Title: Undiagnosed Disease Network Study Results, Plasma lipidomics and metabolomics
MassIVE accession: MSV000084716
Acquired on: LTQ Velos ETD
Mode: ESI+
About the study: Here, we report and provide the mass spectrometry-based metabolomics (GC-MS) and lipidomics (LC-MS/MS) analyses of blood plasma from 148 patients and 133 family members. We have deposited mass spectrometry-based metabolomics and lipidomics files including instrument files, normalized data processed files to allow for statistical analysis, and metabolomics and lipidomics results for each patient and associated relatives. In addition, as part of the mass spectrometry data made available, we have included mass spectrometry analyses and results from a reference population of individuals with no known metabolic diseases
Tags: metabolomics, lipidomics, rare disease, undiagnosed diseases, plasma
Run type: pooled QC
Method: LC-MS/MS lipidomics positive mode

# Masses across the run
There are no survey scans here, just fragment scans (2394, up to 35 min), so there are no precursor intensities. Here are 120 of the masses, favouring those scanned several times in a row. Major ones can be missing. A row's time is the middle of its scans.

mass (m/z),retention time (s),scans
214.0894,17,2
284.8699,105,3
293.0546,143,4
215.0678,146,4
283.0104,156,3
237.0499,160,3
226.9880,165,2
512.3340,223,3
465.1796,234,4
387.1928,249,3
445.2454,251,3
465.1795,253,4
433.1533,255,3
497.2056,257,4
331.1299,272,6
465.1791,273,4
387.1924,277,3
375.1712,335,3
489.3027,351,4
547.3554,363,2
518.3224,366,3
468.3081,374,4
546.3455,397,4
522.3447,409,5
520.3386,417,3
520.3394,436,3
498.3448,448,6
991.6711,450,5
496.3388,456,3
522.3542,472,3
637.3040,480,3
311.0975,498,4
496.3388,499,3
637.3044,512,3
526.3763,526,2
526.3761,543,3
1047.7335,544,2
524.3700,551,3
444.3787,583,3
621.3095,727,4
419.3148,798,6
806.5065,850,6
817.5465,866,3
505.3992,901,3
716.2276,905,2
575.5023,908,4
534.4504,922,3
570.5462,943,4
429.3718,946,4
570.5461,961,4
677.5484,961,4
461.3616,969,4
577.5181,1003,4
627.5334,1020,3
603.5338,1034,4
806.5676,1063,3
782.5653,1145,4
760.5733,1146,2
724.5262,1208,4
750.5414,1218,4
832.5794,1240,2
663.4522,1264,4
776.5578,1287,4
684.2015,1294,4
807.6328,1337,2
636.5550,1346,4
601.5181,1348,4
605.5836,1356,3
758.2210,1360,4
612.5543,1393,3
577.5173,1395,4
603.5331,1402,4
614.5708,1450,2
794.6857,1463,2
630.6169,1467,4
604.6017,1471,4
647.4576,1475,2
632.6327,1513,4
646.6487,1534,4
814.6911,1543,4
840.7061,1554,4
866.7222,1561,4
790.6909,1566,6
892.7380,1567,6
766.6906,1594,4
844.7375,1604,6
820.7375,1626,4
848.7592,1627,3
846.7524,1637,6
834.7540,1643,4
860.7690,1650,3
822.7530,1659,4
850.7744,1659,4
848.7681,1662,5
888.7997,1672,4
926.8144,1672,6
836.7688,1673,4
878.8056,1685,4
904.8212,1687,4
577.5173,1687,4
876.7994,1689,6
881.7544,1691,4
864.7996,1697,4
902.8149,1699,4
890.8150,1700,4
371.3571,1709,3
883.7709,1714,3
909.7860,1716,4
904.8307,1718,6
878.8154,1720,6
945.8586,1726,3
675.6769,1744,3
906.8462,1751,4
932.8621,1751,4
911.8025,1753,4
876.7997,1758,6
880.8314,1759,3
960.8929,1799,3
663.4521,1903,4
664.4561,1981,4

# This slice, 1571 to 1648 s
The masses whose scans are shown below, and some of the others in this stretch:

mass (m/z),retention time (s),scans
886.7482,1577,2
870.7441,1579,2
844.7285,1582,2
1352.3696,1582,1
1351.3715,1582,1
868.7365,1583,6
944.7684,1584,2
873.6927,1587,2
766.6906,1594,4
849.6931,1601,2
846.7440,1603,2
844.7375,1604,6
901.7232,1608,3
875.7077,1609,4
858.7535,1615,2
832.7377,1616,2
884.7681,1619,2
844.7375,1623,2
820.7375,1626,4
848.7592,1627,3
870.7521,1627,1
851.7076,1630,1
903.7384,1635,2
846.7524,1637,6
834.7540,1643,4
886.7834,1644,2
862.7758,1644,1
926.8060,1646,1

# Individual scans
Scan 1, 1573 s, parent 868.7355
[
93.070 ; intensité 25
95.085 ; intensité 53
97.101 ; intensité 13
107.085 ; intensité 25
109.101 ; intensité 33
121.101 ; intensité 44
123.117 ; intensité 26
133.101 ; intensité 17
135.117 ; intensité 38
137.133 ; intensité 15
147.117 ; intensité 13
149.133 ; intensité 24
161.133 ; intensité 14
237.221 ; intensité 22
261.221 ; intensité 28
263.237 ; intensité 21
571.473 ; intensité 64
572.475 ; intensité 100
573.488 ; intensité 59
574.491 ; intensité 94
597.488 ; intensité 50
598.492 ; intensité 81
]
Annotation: triacylglycerol; TG 52:6; C55H94O6; [M+NH4]+.
Fragment ions: m/z 93.070 C7H9+; m/z 95.085 C7H11+; m/z 97.101 C7H13+; m/z 107.085 C8H11+; m/z 109.101 C8H13+; m/z 121.101 C9H13+; m/z 123.117 C9H15+; m/z 133.101 C10H13+; m/z 135.117 C10H15+; m/z 137.133 C10H17+; m/z 147.117 C11H15+; m/z 149.133 C11H17+; m/z 161.133 C12H17+; m/z 237.221 C16H29O+; m/z 261.221 C18H29O+; m/z 263.237 C18H31O+; m/z 571.473 C37H63O4+; m/z 573.488 C37H65O4+; m/z 597.488 C39H65O4+

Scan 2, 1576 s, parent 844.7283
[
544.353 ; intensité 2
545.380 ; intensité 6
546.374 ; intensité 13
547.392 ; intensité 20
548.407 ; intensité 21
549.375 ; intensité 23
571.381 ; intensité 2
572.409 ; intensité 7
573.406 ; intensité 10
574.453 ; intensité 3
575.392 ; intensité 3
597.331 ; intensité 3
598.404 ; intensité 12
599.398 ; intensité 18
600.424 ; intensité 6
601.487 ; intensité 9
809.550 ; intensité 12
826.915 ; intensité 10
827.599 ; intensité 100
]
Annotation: Ion formula probably C53H96NO6+. What was isolated is the M+2 isotope of that ion.

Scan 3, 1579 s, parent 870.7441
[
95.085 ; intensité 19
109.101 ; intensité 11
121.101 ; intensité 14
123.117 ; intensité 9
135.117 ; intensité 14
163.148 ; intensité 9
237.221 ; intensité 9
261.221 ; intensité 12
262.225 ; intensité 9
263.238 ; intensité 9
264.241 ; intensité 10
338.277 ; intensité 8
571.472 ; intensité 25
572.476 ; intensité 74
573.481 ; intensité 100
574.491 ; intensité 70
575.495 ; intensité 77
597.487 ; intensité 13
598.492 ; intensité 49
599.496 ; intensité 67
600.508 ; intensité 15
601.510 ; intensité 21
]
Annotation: Ion formula probably C55H98NO6+. What was isolated is the M+2 isotope of that ion.

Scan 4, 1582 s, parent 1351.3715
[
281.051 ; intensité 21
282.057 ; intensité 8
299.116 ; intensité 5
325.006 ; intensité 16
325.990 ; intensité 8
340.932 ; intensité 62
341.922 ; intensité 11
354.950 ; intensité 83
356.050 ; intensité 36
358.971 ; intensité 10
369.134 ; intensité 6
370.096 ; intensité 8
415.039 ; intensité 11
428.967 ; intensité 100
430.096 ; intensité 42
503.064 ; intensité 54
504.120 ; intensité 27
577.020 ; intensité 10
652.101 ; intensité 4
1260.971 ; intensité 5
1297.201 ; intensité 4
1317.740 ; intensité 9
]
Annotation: Reads as siloxane background ion. A better scan would help confirm this. Estimated probability 0.93.

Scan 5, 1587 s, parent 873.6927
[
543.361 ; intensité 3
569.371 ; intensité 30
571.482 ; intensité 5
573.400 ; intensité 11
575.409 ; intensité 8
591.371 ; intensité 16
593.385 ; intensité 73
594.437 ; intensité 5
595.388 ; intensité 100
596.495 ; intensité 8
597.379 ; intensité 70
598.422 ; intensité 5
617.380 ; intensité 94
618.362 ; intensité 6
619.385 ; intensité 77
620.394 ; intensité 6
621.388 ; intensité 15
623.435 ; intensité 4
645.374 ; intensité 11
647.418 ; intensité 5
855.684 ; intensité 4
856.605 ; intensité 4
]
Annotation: This mass peaks at the same time as that of scan 1, and the two masses fit one molecule, C55H94O6, as [M+NH4]+ there and [M+Na]+ here. That would make the ion C55H94NaO6+.

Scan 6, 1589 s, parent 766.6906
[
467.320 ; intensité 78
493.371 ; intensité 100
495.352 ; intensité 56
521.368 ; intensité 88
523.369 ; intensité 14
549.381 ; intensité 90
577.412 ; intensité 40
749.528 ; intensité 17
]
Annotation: Ion formula probably C47H92NO6+. Some main peaks are unassigned, so the spectrum may be mixed.

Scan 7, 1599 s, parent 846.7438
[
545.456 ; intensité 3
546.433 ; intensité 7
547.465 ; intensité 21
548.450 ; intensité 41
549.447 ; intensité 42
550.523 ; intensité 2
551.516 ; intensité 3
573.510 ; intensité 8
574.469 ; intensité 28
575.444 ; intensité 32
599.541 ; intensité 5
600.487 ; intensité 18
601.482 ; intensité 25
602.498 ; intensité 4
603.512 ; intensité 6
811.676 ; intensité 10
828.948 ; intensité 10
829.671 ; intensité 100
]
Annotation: The ion is C53H98NO6+. What was isolated is the M+2 isotope of that ion.

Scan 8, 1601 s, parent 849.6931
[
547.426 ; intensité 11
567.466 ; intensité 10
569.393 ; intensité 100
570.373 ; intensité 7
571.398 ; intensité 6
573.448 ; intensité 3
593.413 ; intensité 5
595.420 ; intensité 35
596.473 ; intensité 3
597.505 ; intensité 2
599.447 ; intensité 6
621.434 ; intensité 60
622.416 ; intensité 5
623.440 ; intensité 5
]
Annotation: The ion is C53H94NaO6+. A better scan would help confirm this. Some main peaks are unassigned, so the spectrum may be mixed.

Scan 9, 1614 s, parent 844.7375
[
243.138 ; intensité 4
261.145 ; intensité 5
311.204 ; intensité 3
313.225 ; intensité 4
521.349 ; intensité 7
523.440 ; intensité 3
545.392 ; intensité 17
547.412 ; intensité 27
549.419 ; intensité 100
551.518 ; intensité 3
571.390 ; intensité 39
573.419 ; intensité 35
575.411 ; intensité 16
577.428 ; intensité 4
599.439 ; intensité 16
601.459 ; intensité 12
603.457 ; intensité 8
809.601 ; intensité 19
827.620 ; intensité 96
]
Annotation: Ion formula probably C53H98NO6+. A better scan would help confirm this. Some main peaks are unassigned, so the spectrum may be mixed.

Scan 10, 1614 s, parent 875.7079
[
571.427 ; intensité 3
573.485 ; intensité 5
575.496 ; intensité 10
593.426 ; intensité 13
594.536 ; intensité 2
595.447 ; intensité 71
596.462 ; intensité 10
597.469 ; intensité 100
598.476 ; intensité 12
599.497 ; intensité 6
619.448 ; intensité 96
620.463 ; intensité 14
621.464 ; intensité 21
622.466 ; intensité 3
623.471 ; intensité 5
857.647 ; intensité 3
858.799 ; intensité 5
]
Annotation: The ion is C55H96NaO6+. A better scan would help confirm this. Some main peaks are unassigned, so the spectrum may be mixed.

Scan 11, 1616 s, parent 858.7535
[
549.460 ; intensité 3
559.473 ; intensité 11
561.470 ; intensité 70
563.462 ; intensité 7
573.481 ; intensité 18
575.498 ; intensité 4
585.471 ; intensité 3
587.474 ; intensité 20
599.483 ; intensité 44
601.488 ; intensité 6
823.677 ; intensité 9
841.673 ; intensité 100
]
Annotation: Ion formula probably C54H100NO6+. Some main peaks are unassigned, so the spectrum may be mixed.

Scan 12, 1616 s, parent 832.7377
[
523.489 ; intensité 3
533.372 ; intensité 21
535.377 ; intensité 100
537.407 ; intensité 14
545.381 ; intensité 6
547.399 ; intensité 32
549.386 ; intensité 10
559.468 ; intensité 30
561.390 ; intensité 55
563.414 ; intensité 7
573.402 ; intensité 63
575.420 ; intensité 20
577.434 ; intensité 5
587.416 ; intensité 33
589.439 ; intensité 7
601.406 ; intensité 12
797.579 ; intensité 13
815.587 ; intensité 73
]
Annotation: Ion formula probably C52H98NO6+. Some main peaks are unassigned, so the spectrum may be mixed.

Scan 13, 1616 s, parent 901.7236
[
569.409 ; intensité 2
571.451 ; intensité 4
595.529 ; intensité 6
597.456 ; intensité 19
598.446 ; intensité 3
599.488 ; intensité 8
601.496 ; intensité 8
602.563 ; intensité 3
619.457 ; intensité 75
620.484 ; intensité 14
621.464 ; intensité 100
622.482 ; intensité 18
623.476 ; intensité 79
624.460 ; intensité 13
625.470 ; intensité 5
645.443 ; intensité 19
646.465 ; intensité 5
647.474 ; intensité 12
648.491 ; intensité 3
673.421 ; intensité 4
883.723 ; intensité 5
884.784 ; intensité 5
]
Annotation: The ion is C57H98NaO6+. A better scan would help confirm this. Some main peaks are unassigned, so the spectrum may be mixed.

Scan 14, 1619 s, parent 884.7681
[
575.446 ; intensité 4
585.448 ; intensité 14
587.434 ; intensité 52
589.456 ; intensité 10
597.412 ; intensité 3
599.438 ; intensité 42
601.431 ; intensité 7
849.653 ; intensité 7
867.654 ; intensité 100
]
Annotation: Ion formula probably C56H102NO6+. Some main peaks are unassigned, so the spectrum may be mixed.

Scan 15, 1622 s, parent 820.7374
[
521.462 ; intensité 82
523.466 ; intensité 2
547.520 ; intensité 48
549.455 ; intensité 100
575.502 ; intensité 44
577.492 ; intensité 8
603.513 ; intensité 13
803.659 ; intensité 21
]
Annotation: Ion formula probably C51H98NO6+. A better scan would help confirm this.

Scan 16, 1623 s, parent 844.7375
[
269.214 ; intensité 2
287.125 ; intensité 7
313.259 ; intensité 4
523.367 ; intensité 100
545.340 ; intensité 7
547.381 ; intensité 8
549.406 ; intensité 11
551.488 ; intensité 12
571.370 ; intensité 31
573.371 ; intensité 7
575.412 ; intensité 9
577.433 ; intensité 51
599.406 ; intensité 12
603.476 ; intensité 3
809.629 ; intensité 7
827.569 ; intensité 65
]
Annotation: Ion formula probably C53H98NO6+. Some main peaks are unassigned, so the spectrum may be mixed.

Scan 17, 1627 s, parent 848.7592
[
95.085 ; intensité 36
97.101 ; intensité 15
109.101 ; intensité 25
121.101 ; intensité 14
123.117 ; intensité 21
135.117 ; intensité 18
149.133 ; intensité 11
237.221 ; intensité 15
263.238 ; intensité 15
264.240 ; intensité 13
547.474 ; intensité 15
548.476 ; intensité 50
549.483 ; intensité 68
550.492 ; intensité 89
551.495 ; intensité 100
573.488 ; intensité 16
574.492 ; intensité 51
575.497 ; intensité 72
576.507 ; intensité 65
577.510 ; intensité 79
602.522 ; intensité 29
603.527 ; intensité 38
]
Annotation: The ion is C53H100NO6+. What was isolated is the M+2 isotope of that ion.

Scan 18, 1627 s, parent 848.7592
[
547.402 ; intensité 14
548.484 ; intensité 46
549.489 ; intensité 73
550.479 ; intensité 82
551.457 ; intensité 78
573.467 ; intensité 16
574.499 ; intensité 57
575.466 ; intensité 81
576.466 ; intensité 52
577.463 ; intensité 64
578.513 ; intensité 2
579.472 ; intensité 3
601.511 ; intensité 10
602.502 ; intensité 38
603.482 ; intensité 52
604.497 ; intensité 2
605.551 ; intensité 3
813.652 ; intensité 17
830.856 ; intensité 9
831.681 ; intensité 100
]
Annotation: Ion formula probably C53H100NO6+. What was isolated is the M+2 isotope of that ion.

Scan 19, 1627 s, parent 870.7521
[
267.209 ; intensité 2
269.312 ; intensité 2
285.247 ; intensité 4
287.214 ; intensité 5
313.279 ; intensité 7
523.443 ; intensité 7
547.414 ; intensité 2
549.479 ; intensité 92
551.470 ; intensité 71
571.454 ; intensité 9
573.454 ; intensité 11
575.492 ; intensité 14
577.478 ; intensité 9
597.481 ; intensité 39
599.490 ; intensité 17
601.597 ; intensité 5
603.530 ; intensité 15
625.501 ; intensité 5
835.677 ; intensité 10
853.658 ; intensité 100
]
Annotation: The ion is C55H100NO6+.

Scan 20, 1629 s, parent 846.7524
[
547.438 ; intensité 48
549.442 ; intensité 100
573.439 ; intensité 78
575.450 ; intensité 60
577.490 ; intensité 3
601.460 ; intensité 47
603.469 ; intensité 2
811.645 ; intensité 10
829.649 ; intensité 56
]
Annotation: The ion is C53H100NO6+. A better scan would help confirm this.

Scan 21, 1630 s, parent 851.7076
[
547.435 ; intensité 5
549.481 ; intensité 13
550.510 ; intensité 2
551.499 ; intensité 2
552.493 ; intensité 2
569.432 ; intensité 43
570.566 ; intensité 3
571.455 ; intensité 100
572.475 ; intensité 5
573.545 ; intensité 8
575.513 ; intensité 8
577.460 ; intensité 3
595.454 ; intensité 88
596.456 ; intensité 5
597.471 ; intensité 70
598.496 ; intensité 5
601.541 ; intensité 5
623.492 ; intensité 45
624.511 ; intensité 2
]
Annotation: The ion is C53H96NaO6+. A better scan would help confirm this. Some main peaks are unassigned, so the spectrum may be mixed.

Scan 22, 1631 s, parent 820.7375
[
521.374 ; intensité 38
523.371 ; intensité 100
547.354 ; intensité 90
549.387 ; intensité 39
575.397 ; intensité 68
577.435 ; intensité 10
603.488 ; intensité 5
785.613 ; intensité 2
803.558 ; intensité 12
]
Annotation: Ion formula probably C51H98NO6+. A better scan would help confirm this. Some main peaks are unassigned, so the spectrum may be mixed.

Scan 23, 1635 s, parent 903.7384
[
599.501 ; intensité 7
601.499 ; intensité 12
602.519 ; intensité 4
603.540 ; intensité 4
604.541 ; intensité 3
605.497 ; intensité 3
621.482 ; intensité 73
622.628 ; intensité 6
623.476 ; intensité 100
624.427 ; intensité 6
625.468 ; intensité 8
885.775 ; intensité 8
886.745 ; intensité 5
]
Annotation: The ion is C57H100NaO6+. A better scan would help confirm this.

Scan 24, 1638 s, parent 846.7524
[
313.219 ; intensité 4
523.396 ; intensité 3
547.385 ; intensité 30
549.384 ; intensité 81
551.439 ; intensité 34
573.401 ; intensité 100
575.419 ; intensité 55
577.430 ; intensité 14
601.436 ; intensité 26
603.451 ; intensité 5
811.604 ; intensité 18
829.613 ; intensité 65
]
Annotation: The ion is C53H100NO6+. A better scan would help confirm this. Some main peaks are unassigned, so the spectrum may be mixed.

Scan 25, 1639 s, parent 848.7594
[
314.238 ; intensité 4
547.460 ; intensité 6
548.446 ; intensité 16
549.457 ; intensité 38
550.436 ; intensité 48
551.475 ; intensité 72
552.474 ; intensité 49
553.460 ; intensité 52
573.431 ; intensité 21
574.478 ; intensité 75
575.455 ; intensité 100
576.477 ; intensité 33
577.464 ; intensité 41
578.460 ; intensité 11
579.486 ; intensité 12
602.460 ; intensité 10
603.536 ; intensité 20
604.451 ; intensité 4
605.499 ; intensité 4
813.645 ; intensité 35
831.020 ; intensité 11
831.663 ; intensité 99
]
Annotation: Ion formula probably C53H100NO6+. What was isolated is the M+2 isotope of that ion.

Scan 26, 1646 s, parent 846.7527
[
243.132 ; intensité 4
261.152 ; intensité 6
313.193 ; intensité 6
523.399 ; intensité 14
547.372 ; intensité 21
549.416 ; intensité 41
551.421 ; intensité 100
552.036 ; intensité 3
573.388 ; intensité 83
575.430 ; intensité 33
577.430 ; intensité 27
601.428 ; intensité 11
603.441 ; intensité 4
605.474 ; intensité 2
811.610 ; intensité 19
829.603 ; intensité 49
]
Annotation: Ion formula probably C53H100NO6+. Some main peaks are unassigned, so the spectrum may be mixed.

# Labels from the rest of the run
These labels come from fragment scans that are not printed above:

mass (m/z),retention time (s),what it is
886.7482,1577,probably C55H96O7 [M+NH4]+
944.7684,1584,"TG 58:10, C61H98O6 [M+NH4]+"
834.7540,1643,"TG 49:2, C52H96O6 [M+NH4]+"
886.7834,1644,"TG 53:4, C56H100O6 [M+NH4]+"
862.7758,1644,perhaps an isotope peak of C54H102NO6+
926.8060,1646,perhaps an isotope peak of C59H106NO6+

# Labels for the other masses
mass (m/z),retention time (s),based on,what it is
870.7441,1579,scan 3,perhaps an isotope peak of C55H98NO6+
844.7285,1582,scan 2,perhaps an isotope peak of C53H96NO6+
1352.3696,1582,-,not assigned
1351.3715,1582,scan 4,probably a siloxane background ion
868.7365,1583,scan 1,"TG 52:6, C55H94O6 [M+NH4]+"
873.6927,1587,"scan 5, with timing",probably [M+Na]+ of the molecule that gives 868.7365 (TG 52:6)
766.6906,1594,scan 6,tentatively C47H92NO6+ (the spectrum may be mixed)
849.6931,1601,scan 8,probably C53H94NaO6+ (the spectrum may be mixed)
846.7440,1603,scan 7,perhaps an isotope peak of C53H98NO6+
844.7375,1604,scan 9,tentatively C53H98NO6+ (the spectrum may be mixed)
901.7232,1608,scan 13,probably C57H98NaO6+ (the spectrum may be mixed)
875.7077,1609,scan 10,probably C55H96NaO6+ (the spectrum may be mixed)
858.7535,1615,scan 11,tentatively C54H100NO6+ (the spectrum may be mixed)
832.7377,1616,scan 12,tentatively C52H98NO6+ (the spectrum may be mixed)
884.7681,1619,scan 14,tentatively C56H102NO6+ (the spectrum may be mixed)
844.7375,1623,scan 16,tentatively C53H98NO6+ (the spectrum may be mixed)
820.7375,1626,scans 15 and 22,tentatively C51H98NO6+
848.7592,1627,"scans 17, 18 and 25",perhaps an isotope peak of C53H100NO6+
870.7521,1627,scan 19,probably C55H100NO6+
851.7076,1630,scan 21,probably C53H96NaO6+ (the spectrum may be mixed)
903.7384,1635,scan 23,probably C57H100NaO6+
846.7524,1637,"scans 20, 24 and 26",probably C53H100NO6+

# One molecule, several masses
- At 1583 s, 2 masses probably come from one molecule, TG 52:6 (C55H94O6): 868.7365 [M+NH4]+ and 873.6927 [M+Na]+.